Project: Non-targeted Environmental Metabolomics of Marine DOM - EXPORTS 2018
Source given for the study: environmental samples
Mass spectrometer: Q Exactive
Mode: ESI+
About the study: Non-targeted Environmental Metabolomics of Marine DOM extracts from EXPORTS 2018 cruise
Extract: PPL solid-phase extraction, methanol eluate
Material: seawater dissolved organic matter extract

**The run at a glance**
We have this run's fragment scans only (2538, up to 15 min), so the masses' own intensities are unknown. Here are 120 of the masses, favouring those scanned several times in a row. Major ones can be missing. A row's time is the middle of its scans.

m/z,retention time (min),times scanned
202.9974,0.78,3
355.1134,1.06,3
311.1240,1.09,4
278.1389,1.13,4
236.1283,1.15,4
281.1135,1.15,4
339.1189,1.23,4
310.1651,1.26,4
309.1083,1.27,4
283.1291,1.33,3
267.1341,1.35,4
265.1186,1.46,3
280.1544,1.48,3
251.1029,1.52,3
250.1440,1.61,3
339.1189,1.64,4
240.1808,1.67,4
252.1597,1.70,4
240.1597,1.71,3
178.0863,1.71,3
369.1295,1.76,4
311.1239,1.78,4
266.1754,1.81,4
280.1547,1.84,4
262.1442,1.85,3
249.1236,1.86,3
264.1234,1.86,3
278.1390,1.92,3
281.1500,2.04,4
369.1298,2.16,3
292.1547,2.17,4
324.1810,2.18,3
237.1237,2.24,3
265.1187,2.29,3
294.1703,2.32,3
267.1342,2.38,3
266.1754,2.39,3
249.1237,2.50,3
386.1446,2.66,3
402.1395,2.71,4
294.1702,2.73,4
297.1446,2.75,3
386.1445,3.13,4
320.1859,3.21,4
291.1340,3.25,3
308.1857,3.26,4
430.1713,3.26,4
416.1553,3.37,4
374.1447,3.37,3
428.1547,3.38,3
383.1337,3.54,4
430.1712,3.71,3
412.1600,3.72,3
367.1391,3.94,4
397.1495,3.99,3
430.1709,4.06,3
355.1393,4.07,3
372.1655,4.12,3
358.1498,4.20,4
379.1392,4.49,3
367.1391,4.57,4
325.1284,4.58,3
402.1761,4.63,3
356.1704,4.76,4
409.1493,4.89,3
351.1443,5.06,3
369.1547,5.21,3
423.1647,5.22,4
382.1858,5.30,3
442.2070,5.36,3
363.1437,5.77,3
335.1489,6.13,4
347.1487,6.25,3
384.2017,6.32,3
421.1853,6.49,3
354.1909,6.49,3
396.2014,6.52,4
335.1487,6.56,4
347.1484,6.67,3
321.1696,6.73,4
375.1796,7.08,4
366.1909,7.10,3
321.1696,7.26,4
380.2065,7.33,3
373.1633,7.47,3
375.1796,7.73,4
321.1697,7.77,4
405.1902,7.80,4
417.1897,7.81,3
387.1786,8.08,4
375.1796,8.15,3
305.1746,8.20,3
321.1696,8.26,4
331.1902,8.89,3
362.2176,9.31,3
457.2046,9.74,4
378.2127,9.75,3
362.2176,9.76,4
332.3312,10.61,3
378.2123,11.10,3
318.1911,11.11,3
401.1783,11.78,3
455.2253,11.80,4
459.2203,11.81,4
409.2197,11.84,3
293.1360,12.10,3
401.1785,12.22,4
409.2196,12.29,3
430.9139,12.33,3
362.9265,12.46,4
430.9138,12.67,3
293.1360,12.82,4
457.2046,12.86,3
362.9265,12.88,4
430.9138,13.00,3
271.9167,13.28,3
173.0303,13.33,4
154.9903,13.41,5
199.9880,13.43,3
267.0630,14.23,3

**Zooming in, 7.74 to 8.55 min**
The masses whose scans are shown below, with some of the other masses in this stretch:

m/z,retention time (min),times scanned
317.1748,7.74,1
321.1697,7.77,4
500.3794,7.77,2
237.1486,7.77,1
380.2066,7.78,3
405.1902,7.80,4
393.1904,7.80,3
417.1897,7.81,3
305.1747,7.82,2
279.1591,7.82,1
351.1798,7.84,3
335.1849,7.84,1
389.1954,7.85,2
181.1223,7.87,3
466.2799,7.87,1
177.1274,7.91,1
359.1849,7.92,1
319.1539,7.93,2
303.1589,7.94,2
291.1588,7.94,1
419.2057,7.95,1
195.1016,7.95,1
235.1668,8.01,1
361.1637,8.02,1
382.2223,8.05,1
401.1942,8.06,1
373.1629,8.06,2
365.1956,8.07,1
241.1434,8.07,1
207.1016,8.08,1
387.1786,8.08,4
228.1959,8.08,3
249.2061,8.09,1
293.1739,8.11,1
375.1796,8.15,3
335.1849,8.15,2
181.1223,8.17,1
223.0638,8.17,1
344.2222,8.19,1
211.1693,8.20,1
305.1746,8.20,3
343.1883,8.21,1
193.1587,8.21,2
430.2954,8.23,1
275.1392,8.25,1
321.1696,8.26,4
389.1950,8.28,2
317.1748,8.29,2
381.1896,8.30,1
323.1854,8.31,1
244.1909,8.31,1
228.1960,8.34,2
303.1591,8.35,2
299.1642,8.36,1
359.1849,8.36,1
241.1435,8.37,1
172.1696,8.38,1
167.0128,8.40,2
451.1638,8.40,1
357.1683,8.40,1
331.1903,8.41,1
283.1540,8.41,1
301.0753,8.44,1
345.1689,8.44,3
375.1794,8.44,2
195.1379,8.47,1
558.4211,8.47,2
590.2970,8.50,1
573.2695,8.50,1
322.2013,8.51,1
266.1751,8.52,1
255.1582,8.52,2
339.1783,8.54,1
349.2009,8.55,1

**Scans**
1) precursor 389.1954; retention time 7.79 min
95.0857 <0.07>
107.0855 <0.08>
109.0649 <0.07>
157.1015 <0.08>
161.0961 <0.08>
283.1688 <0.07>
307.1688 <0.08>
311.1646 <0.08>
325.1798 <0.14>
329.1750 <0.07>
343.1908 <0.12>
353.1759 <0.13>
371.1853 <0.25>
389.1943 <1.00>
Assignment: The ion is C22H29O6+. (p = 1.00).
Fragment ions:
389.1943: C22H29O6+ (precursor)
371.1853: C22H27O5+
353.1759: C22H25O4+
343.1908: C21H27O4+
329.1750: C20H25O4+
325.1798: C21H25O3+
311.1646: C20H23O3+
307.1688: C21H23O2+
283.1688: C19H23O2+
161.0961: C11H13O+
157.1015: C12H13+
109.0649: C7H9O+
107.0855: C8H11+
95.0857: C7H11+

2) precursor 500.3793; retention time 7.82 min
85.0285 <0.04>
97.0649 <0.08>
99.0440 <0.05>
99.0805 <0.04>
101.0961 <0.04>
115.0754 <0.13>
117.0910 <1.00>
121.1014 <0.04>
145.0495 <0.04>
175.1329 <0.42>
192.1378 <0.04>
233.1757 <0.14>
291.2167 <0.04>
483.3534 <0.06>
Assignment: Likely PPG (8), CC(O)COC(C)COC(C)COC(C)COC(C)COC(C)COC(C)COC(C)CO (C24H50O9, [M+NH4]+). (p = 0.74). Class: Organooxygen compounds.
Fragment ions:
483.3534: C24H51O9+
233.1757: C12H25O4+
192.1378: C12H18NO+
175.1329: C9H19O3+
121.1014: C9H13+
117.0910: C6H13O2+
115.0754: C6H11O2+
101.0961: C6H13O+
99.0805: C6H11O+
99.0440: C5H7O2+
97.0649: C6H9O+
Candidates for C24H50O9 [M+NH4]+, with the chance of each:
PPG (8), CC(O)COC(C)COC(C)COC(C)COC(C)COC(C)COC(C)COC(C)CO 74%
OCCCOCCCOCCCOCCCOCCCOCCCOCCCOCCCO 5%
CC(O)COC(C)COC(C)COC(C)COCC(C)OCC(C)OCC(C)OCC(C)O 4%
none of these 17%

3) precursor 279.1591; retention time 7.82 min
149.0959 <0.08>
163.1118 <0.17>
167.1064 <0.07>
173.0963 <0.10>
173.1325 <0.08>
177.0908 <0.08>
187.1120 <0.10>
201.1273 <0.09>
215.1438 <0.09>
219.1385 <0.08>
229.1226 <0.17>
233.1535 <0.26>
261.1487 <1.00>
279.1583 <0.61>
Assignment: C16H23O4+; most likely C16H22O4 as [M+H]+. No structure assigned. (p = 0.92).
Fragment ions:
279.1583: C16H23O4+ (precursor)
261.1487: C16H21O3+
233.1535: C15H21O2+
229.1226: C15H17O2+
219.1385: C14H19O2+
215.1438: C15H19O+
201.1273: C14H17O+
187.1120: C13H15O+
177.0908: C11H13O2+
173.1325: C13H17+
173.0963: C12H13O+
167.1064: C10H15O2+
163.1118: C11H15O+
149.0959: C10H13O+

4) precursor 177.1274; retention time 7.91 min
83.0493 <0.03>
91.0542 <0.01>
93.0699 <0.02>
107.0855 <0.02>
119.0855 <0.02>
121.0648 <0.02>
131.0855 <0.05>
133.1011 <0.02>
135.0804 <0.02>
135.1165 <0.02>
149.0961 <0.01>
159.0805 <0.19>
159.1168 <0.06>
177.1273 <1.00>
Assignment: The ion is C12H17O+. (p = 1.00).
Fragment ions:
177.1273: C12H17O+ (precursor)
159.1168: C12H15+
149.0961: C10H13O+
135.1165: C10H15+
135.0804: C9H11O+
133.1011: C10H13+
131.0855: C10H11+
121.0648: C8H9O+
119.0855: C9H11+
107.0855: C8H11+
93.0699: C7H9+
91.0542: C7H7+
83.0493: C5H7O+

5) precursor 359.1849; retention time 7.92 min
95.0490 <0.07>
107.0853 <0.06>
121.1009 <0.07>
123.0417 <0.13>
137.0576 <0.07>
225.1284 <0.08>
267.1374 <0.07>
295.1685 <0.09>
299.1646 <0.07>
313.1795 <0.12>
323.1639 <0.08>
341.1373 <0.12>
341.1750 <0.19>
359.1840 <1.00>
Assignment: The ion is C21H27O5+. (p = 0.95).
Fragment ions:
359.1840: C21H27O5+ (precursor)
341.1750: C21H25O4+
323.1639: C21H23O3+
313.1795: C20H25O3+
299.1646: C19H23O3+
295.1685: C20H23O2+
267.1374: C18H19O2+
225.1284: C16H17O+
121.1009: C9H13+
107.0853: C8H11+
95.0490: C6H7O+

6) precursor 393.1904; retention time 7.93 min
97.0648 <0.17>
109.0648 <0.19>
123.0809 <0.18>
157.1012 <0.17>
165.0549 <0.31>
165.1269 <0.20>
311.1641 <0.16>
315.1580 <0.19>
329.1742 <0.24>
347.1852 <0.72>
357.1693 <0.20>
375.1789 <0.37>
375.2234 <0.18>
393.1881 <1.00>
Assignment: Neutral losses: H2O to 375.1789, 2 H2O to 357.1693, CH2O2 to 347.1852, CH2O2 + H2O to 329.1742. Fragments with one fitting formula: 157.1012 C12H13+, 109.0648 C7H9O+, 97.0648 C6H9O+. Formula: undetermined. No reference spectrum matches.

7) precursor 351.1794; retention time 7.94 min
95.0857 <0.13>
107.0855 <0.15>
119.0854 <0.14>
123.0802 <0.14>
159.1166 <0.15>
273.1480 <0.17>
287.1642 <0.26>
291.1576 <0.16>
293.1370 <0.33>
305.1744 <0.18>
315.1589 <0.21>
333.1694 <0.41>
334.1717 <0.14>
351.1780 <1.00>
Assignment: Neutral losses: H2O to 333.1694, 2 H2O to 315.1589, CH2O2 to 305.1744, CH2O2 + H2O to 287.1642. Fragments with one fitting formula: 159.1166 C12H15+, 119.0854 C9H11+, 107.0855 C8H11+, 95.0857 C7H11+. Formula: undetermined. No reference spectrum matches.

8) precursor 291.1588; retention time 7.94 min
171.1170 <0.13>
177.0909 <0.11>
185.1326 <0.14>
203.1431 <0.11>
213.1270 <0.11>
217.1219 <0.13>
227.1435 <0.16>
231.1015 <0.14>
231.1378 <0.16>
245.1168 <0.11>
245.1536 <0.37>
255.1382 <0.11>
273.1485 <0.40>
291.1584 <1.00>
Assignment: The ion is C17H23O4+. (p = 0.99).
Fragment ions:
291.1584: C17H23O4+ (precursor)
273.1485: C17H21O3+
255.1382: C17H19O2+
245.1536: C16H21O2+
245.1168: C15H17O3+
231.1378: C15H19O2+
231.1015: C14H15O3+
227.1435: C16H19O+
217.1219: C14H17O2+
213.1270: C15H17O+
203.1431: C14H19O+
185.1326: C14H17+
177.0909: C11H13O2+
171.1170: C13H15+

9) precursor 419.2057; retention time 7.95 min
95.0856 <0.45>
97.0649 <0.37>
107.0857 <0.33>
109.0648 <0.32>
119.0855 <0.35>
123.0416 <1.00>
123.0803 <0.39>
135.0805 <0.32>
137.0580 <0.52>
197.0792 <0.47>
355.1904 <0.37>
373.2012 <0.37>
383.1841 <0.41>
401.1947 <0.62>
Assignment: Neutral losses: H2O to 401.1947, 2 H2O to 383.1841, CH2O2 to 373.2012, CH2O2 + H2O to 355.1904. Fragments with one fitting formula: 135.0805 C9H11O+, 119.0855 C9H11+, 109.0648 C7H9O+, 107.0857 C8H11+, 97.0649 C6H9O+, 95.0856 C7H11+. Formula candidates: C22H28N4NaO3+ 0.12. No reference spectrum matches.

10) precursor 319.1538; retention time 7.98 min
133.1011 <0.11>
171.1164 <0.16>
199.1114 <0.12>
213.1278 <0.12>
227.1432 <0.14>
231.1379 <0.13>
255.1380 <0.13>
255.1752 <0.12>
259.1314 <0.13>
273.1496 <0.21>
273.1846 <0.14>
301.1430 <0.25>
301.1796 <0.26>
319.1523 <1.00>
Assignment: The ion is C18H23O5+. (p = 1.00).
Fragment ions:
319.1523: C18H23O5+ (precursor)
301.1430: C18H21O4+
255.1380: C17H19O2+
231.1379: C15H19O2+
227.1432: C16H19O+
213.1278: C15H17O+
199.1114: C14H15O+
171.1164: C13H15+
133.1011: C10H13+

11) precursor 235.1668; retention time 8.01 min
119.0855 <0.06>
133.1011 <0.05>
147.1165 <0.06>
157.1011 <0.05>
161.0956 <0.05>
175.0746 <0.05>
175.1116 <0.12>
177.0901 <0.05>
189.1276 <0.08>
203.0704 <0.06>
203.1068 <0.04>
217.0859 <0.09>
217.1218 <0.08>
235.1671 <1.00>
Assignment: Formula: undetermined. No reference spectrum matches.

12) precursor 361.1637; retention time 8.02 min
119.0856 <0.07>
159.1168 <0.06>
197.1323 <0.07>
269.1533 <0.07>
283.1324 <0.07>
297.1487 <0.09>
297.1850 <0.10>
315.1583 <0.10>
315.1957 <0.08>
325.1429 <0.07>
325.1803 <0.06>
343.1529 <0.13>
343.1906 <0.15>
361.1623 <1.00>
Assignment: Neutral losses: H2O to 343.1529, 2 H2O to 325.1429, CH2O2 to 315.1583, CH2O2 + H2O to 297.1487. Fragments with one fitting formula: 159.1168 C12H15+, 119.0856 C9H11+. Formula: undetermined. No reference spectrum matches.

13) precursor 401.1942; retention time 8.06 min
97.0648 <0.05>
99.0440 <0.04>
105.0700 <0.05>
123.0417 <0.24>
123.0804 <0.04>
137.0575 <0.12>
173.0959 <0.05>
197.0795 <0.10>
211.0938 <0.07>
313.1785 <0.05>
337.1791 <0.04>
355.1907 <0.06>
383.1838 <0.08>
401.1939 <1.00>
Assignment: C21H30NaO6+; most likely C21H30O6 as [M+Na]+. No structure assigned. (p = 0.79).
Fragment ions:
401.1939: C21H30NaO6+ (precursor)
383.1838: C21H28NaO5+
313.1785: C18H26NaO3+
211.0938: C9H16NaO4+
173.0959: C12H13O+
137.0575: C6H10NaO2+
123.0417: C5H8NaO2+
105.0700: C8H9+
99.0440: C5H7O2+
97.0648: C6H9O+

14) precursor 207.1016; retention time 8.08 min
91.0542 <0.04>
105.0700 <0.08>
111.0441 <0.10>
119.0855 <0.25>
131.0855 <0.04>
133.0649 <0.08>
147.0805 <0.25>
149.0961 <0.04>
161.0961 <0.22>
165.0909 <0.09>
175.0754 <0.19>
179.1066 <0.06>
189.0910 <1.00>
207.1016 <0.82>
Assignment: The ion is C12H15O3+. (p = 0.99).
Fragment ions:
207.1016: C12H15O3+ (precursor)
189.0910: C12H13O2+
179.1066: C11H15O2+
175.0754: C11H11O2+
165.0909: C10H13O2+
161.0961: C11H13O+
149.0961: C10H13O+
147.0805: C10H11O+
133.0649: C9H9O+
119.0855: C9H11+
111.0441: C6H7O2+
105.0700: C8H9+

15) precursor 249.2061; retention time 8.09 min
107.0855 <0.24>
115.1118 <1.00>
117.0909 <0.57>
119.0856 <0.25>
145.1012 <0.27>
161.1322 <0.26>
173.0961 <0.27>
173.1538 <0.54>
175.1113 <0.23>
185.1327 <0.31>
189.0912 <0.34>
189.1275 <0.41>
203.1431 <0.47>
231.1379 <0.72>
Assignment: C13H29O4+; most likely C13H28O4 as [M+H]+. No structure assigned.

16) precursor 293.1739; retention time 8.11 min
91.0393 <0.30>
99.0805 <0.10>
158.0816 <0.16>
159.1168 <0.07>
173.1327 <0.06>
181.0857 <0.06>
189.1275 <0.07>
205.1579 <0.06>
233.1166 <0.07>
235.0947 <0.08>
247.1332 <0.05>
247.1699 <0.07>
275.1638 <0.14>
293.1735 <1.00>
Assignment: The ion is C17H25O4+. This scan alone may not settle the call. (p = 0.91).
Fragment ions:
293.1735: C17H25O4+ (precursor)
275.1638: C17H23O3+
247.1699: C16H23O2+
247.1332: C15H19O3+
233.1166: C14H17O3+
205.1579: C14H21O+
189.1275: C13H17O+
181.0857: C10H13O3+
173.1327: C13H17+
159.1168: C12H15+
99.0805: C6H11O+
91.0393: C3H7O3+

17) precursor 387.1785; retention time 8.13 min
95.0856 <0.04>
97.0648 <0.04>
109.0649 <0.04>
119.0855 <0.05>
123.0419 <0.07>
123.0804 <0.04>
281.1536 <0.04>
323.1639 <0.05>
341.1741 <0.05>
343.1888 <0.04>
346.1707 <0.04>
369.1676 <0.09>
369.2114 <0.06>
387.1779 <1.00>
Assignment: C20H28NaO6+; most likely C20H28O6 as [M+Na]+. No structure assigned. (p = 0.80).
Fragment ions:
387.1779: C20H28NaO6+ (precursor)
369.1676: C20H26NaO5+
343.1888: C19H28NaO4+
281.1536: C19H21O2+
123.0419: C5H8NaO2+
119.0855: C9H11+
109.0649: C7H9O+
97.0648: C6H9O+
95.0856: C7H11+

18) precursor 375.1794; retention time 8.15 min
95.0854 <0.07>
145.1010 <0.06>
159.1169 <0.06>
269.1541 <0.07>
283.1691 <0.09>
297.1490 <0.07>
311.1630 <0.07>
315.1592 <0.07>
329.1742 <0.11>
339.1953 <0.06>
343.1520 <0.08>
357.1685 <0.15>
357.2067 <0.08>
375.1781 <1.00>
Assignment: The ion is C21H27O6+. (p = 1.00).
Fragment ions:
375.1781: C21H27O6+ (precursor)
357.1685: C21H25O5+
329.1742: C20H25O4+
315.1592: C19H23O4+
297.1490: C19H21O3+
283.1691: C19H23O2+
269.1541: C18H21O2+
159.1169: C12H15+
145.1010: C11H13+
95.0854: C7H11+

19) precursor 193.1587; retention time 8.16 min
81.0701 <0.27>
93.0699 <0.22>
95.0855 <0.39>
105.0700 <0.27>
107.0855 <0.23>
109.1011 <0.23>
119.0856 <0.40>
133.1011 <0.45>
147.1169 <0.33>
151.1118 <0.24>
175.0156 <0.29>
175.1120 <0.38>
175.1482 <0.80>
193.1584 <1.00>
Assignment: The ion is C13H21O+. Possibly formed in the source. (p = 1.00).
Fragment ions:
193.1584: C13H21O+ (precursor)
175.1482: C13H19+
151.1118: C10H15O+
147.1169: C11H15+
133.1011: C10H13+
119.0856: C9H11+
109.1011: C8H13+
107.0855: C8H11+
105.0700: C8H9+
95.0855: C7H11+
93.0699: C7H9+
81.0701: C6H9+

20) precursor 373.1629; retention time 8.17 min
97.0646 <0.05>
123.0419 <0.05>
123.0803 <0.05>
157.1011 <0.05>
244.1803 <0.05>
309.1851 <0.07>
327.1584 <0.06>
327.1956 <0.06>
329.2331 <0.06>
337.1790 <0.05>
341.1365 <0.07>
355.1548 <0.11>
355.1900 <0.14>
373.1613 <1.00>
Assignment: Ion formula probably C19H26NaO6+. This ion alone may not settle the call. (p = 0.78).
Fragment ions:
373.1613: C19H26NaO6+ (precursor)
341.1365: C18H22NaO5+
157.1011: C12H13+
123.0419: C5H8NaO2+
97.0646: C6H9O+

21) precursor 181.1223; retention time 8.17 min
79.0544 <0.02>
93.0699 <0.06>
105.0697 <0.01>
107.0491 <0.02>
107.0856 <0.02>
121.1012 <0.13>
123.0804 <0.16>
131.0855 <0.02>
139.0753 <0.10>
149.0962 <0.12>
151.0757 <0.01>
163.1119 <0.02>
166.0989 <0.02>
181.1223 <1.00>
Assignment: The ion is C11H17O2+. (p = 1.00).
Fragment ions:
181.1223: C11H17O2+ (precursor)
166.0989: C10H14O2+•
163.1119: C11H15O+
151.0757: C9H11O2+
149.0962: C10H13O+
139.0753: C8H11O2+
131.0855: C10H11+
121.1012: C9H13+
107.0856: C8H11+
107.0491: C7H7O+
105.0697: C8H9+
93.0699: C7H9+
79.0544: C6H7+

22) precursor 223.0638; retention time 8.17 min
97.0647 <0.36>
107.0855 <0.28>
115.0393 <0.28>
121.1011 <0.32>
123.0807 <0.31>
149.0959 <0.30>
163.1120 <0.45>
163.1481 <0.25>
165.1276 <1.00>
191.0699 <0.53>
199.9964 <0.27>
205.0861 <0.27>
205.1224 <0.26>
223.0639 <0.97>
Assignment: Fragments with one fitting formula: 115.0393 C5H7O3+, 107.0855 C8H11+, 97.0647 C6H9O+. Formula: undetermined. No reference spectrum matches.

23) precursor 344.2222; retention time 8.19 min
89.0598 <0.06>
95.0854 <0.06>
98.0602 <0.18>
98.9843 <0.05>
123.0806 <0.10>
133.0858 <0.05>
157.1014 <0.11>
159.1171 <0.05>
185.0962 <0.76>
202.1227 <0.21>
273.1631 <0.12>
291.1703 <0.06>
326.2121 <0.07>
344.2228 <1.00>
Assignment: The ion is C21H30NO3+. (p = 0.99).
Fragment ions:
344.2228: C21H30NO3+ (precursor)
326.2121: C21H28NO2+
273.1631: C21H21+
202.1227: C13H16NO+
185.0962: C13H13O+
159.1171: C12H15+
157.1014: C12H13+
98.0602: C5H8NO+
95.0854: C7H11+

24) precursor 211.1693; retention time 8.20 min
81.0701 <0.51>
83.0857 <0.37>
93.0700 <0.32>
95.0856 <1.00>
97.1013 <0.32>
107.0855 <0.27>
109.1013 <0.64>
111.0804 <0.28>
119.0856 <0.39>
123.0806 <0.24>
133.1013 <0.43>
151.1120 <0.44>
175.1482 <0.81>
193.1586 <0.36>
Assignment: Level 3: related to the [M+H]+ ion of 5-Dodecanolide, CCCCCCCC1CCCC(=O)O1, with +C (+12.0000 Da). Ion C13H23O2+, neutral C13H22O2. The formula is firmer than the structure.
Fragment ions:
193.1586: C13H21O+
175.1482: C13H19+
151.1120: C10H15O+
133.1013: C10H13+
111.0804: C7H11O+
109.1013: C8H13+
107.0855: C8H11+
97.1013: C7H13+
95.0856: C7H11+
93.0700: C7H9+
83.0857: C6H11+
81.0701: C6H9+

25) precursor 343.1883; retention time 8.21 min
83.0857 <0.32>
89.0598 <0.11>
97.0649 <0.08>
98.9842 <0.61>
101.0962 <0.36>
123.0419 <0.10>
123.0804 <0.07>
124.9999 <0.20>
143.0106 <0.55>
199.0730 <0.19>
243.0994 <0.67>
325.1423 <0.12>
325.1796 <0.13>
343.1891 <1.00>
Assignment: Tentatively bis(2-butoxyethyl) 2-hydroxyethyl phosphate, CCCCOCCOP(=O)(OCCO)OCCOCCCC (C14H31O7P, [M+H]+). (p = 0.59). Class: Organic phosphoric acids and derivatives.
Fragment ions:
343.1891: C14H32O7P+ (precursor)
243.0994: C8H20O6P+
199.0730: C6H16O5P+
143.0106: C2H8O5P+
124.9999: C2H6O4P+
101.0962: C6H13O+
98.9842: H4O4P+
97.0649: C6H9O+
89.0598: C4H9O2+
83.0857: C6H11+
Candidates for C14H31O7P [M+H]+, with the chance of each:
bis(2-butoxyethyl) 2-hydroxyethyl phosphate, CCCCOCCOP(=O)(OCCO)OCCOCCCC 59%
CCCCOCCOCCOP(=O)(O)OCCOCCCC (in silico) 5%
none of these 36%

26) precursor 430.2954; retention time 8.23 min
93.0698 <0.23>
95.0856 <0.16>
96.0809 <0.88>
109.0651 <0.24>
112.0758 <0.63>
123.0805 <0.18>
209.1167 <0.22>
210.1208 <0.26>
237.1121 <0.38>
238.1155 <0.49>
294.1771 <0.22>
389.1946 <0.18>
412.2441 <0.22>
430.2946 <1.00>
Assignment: The ion is C26H40NO4+. This scan alone may not settle the call. (p = 0.95).
Fragment ions:
430.2946: C26H40NO4+ (precursor)
237.1121: C13H17O4+
209.1167: C12H17O3+
112.0758: C6H10NO+
109.0651: C7H9O+
96.0809: C6H10N+
95.0856: C7H11+
93.0698: C7H9+

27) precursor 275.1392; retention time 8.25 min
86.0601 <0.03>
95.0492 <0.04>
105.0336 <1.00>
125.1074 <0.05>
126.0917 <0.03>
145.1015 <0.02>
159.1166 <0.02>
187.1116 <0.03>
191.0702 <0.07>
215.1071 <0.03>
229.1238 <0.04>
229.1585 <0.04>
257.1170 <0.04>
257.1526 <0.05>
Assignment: C15H19N2O3+; most likely C15H18N2O3 as [M+H]+. No structure assigned. This ion alone may not settle the call. (p = 0.85).
Fragment ions:
191.0702: C11H11O3+
125.1074: C7H13N2+
105.0336: C7H5O+

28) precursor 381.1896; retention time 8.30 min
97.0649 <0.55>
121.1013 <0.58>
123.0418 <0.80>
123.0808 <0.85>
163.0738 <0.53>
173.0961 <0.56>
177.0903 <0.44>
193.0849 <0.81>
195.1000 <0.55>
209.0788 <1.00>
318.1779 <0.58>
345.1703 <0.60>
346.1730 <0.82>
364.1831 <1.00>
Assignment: C18H30NaO7+; most likely C18H30O7 as [M+Na]+. No structure assigned. This scan alone may not settle the call. (p = 0.84).
Fragment ions:
209.0788: C9H14NaO4+
195.1000: C9H16NaO3+
177.0903: C11H13O2+
173.0961: C12H13O+
163.0738: C8H12NaO2+
123.0418: C5H8NaO2+
121.1013: C9H13+
97.0649: C6H9O+

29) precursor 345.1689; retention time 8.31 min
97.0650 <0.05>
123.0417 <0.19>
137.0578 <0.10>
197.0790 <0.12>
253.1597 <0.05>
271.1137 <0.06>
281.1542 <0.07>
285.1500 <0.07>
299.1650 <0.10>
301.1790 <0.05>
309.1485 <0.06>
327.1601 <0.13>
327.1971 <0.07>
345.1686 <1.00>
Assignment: Ion formula probably C20H25O5+. (p = 0.63).
Fragment ions:
345.1686: C20H25O5+ (precursor)
327.1601: C20H23O4+
309.1485: C20H21O3+
301.1790: C19H25O3+
299.1650: C19H23O3+
281.1542: C19H21O2+
253.1597: C18H21O+
97.0650: C6H9O+

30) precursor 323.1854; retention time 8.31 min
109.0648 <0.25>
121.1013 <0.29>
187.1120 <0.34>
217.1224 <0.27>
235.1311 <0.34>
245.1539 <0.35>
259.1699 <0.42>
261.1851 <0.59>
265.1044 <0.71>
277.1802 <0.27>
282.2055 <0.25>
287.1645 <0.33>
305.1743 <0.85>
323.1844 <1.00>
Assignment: C18H27O5+; most likely C18H26O5 as [M+H]+. No structure assigned. (p = 0.83).
Fragment ions:
323.1844: C18H27O5+ (precursor)
305.1743: C18H25O4+
287.1645: C18H23O3+
277.1802: C17H25O3+
261.1851: C17H25O2+
259.1699: C17H23O2+
245.1539: C16H21O2+
217.1224: C14H17O2+
187.1120: C13H15O+
121.1013: C9H13+
109.0648: C7H9O+
Candidates for C18H26O5 [M+H]+, with the chance of each:
C=CCCC1C(=O)OC2OC3(C)CCC4C(C)CCC1C24OO3 21%
C=C1COC2OC3OC4(C)CCC5C(C)CCC(C12C)C35OO4 4%
none of these 75%

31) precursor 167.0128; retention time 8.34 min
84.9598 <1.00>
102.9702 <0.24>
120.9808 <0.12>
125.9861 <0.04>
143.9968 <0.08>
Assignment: Likely inorganic or metal-containing ion. (p = 0.80)

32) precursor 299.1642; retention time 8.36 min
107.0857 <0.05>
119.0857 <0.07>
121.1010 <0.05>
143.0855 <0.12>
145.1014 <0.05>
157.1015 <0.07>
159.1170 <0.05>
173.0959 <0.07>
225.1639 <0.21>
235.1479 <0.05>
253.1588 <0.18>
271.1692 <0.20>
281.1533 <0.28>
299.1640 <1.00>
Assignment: The ion is C19H23O3+. (p = 1.00).
Fragment ions:
299.1640: C19H23O3+ (precursor)
281.1533: C19H21O2+
271.1692: C18H23O2+
253.1588: C18H21O+
235.1479: C18H19+
225.1639: C17H21+
173.0959: C12H13O+
159.1170: C12H15+
157.1015: C12H13+
145.1014: C11H13+
143.0855: C11H11+
121.1010: C9H13+
119.0857: C9H11+
107.0857: C8H11+

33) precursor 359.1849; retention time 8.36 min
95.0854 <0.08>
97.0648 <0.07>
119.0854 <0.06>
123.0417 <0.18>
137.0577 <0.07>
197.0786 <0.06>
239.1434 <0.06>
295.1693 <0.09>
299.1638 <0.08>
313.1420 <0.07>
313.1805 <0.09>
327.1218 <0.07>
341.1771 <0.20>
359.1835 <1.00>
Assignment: Ion formula probably C21H27O5+. (p = 0.90).
Fragment ions:
359.1835: C21H27O5+ (precursor)
313.1805: C20H25O3+
299.1638: C19H23O3+
295.1693: C20H23O2+
239.1434: C17H19O+
119.0854: C9H11+
97.0648: C6H9O+
95.0854: C7H11+

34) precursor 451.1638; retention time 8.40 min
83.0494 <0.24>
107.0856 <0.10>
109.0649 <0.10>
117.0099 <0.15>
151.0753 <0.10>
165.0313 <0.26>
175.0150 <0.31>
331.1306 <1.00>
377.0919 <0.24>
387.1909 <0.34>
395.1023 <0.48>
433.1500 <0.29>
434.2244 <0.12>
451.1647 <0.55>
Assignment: Ion formula probably C19H33O8P2+.

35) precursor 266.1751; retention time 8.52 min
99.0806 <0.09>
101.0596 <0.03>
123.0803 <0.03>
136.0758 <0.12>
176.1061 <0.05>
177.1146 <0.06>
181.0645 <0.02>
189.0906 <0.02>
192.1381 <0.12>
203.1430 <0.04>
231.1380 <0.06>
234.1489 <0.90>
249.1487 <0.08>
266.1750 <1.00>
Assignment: The ion is C15H24NO3+. (p = 1.00).
Fragment ions:
266.1750: C15H24NO3+ (precursor)
249.1487: C15H21O3+
234.1489: C14H20NO2+
231.1380: C15H19O2+
203.1430: C14H19O+
192.1381: C12H18NO+
176.1061: C11H14NO+
136.0758: C8H10NO+
99.0806: C6H11O+

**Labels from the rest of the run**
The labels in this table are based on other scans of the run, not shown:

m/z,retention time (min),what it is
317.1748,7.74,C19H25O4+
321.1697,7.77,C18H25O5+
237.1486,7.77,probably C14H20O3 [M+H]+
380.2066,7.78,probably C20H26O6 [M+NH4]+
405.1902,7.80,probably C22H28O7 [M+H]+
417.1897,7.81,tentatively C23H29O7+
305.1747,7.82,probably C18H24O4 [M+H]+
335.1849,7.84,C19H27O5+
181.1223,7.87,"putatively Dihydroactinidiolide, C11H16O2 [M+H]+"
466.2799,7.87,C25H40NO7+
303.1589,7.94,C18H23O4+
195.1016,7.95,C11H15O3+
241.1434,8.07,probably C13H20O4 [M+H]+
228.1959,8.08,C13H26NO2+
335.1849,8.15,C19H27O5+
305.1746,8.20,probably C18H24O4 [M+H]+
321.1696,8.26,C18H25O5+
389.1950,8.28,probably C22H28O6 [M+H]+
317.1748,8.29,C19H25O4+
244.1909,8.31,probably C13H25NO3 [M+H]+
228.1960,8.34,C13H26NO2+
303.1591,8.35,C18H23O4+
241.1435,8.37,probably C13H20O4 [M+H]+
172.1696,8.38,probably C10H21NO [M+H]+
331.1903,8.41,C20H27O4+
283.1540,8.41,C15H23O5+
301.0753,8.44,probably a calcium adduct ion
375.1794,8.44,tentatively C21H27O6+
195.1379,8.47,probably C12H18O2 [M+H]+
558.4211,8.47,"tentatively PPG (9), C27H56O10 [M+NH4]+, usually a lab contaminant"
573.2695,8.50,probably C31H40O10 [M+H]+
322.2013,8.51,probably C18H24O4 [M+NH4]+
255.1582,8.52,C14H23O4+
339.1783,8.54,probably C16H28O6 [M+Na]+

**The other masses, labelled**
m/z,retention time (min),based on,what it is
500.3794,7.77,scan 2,"likely PPG (8), C24H50O9 [M+NH4]+, usually a lab contaminant"
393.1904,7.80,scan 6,unknown
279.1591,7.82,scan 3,probably C16H22O4 [M+H]+
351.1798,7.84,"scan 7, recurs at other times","unknown (perhaps background, or a peak's tail)"
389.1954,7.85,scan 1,C22H29O6+
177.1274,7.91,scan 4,C12H17O+
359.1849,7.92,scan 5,C21H27O5+
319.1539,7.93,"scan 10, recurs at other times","C18H23O5+ (perhaps background, or a peak's tail)"
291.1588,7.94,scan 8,C17H23O4+
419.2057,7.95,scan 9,unknown
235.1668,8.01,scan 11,unknown
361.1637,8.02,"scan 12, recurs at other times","unknown (perhaps background, or a peak's tail)"
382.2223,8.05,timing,probably [M+NH4]+ of the molecule that gives 387.1786 (C20H28O6)
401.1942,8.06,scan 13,probably C21H30O6 [M+Na]+
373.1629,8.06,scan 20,tentatively C19H26NaO6+
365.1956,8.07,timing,probably [M+H]+ of the molecule that gives 387.1786 (C20H28O6)
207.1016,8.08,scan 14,C12H15O3+
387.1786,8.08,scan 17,probably C20H28O6 [M+Na]+
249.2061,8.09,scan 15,probably C13H28O4 [M+H]+
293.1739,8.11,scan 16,probably C17H25O4+
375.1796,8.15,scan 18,C21H27O6+
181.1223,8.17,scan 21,C11H17O2+
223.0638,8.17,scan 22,unknown
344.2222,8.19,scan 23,C21H30NO3+
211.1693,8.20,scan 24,probably C13H22O2 [M+H]+
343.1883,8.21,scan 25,"tentatively bis(2-butoxyethyl) 2-hydroxyethyl phosphate, C14H31O7P [M+H]+, usually a lab contaminant"
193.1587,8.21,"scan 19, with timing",probably [M+H-H2O]+ of the molecule that gives 211.1693 (C13H22O2)
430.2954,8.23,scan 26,probably C26H40NO4+
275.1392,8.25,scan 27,probably C15H18N2O3 [M+H]+
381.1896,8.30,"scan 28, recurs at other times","probably C18H30O7 [M+Na]+ (perhaps background, or a peak's tail)"
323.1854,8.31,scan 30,probably C18H26O5 [M+H]+
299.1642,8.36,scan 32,C19H23O3+
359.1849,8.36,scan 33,tentatively C21H27O5+
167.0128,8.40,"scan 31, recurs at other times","probably an inorganic or metal-containing ion (perhaps background, or a peak's tail)"
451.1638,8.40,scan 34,tentatively C19H33O8P2+
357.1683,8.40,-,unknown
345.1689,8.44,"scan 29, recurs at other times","tentatively C20H25O5+ (perhaps background, or a peak's tail)"
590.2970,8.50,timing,probably [M+NH4]+ of the molecule that gives 573.2695 (C31H40O10)
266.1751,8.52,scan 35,C15H24NO3+
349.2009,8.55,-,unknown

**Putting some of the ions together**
- At 8.08 min, 3 masses probably come from one molecule, C20H28O6: 387.1786 [M+Na]+, 365.1956 [M+H]+ and 382.2223 [M+NH4]+.
- At 8.20 min, 2 masses probably come from one molecule, C13H22O2: 211.1693 [M+H]+ and 193.1587 [M+H-H2O]+.
- At 8.50 min, 2 masses probably come from one molecule, C31H40O10: 573.2695 [M+H]+ and 590.2970 [M+NH4]+.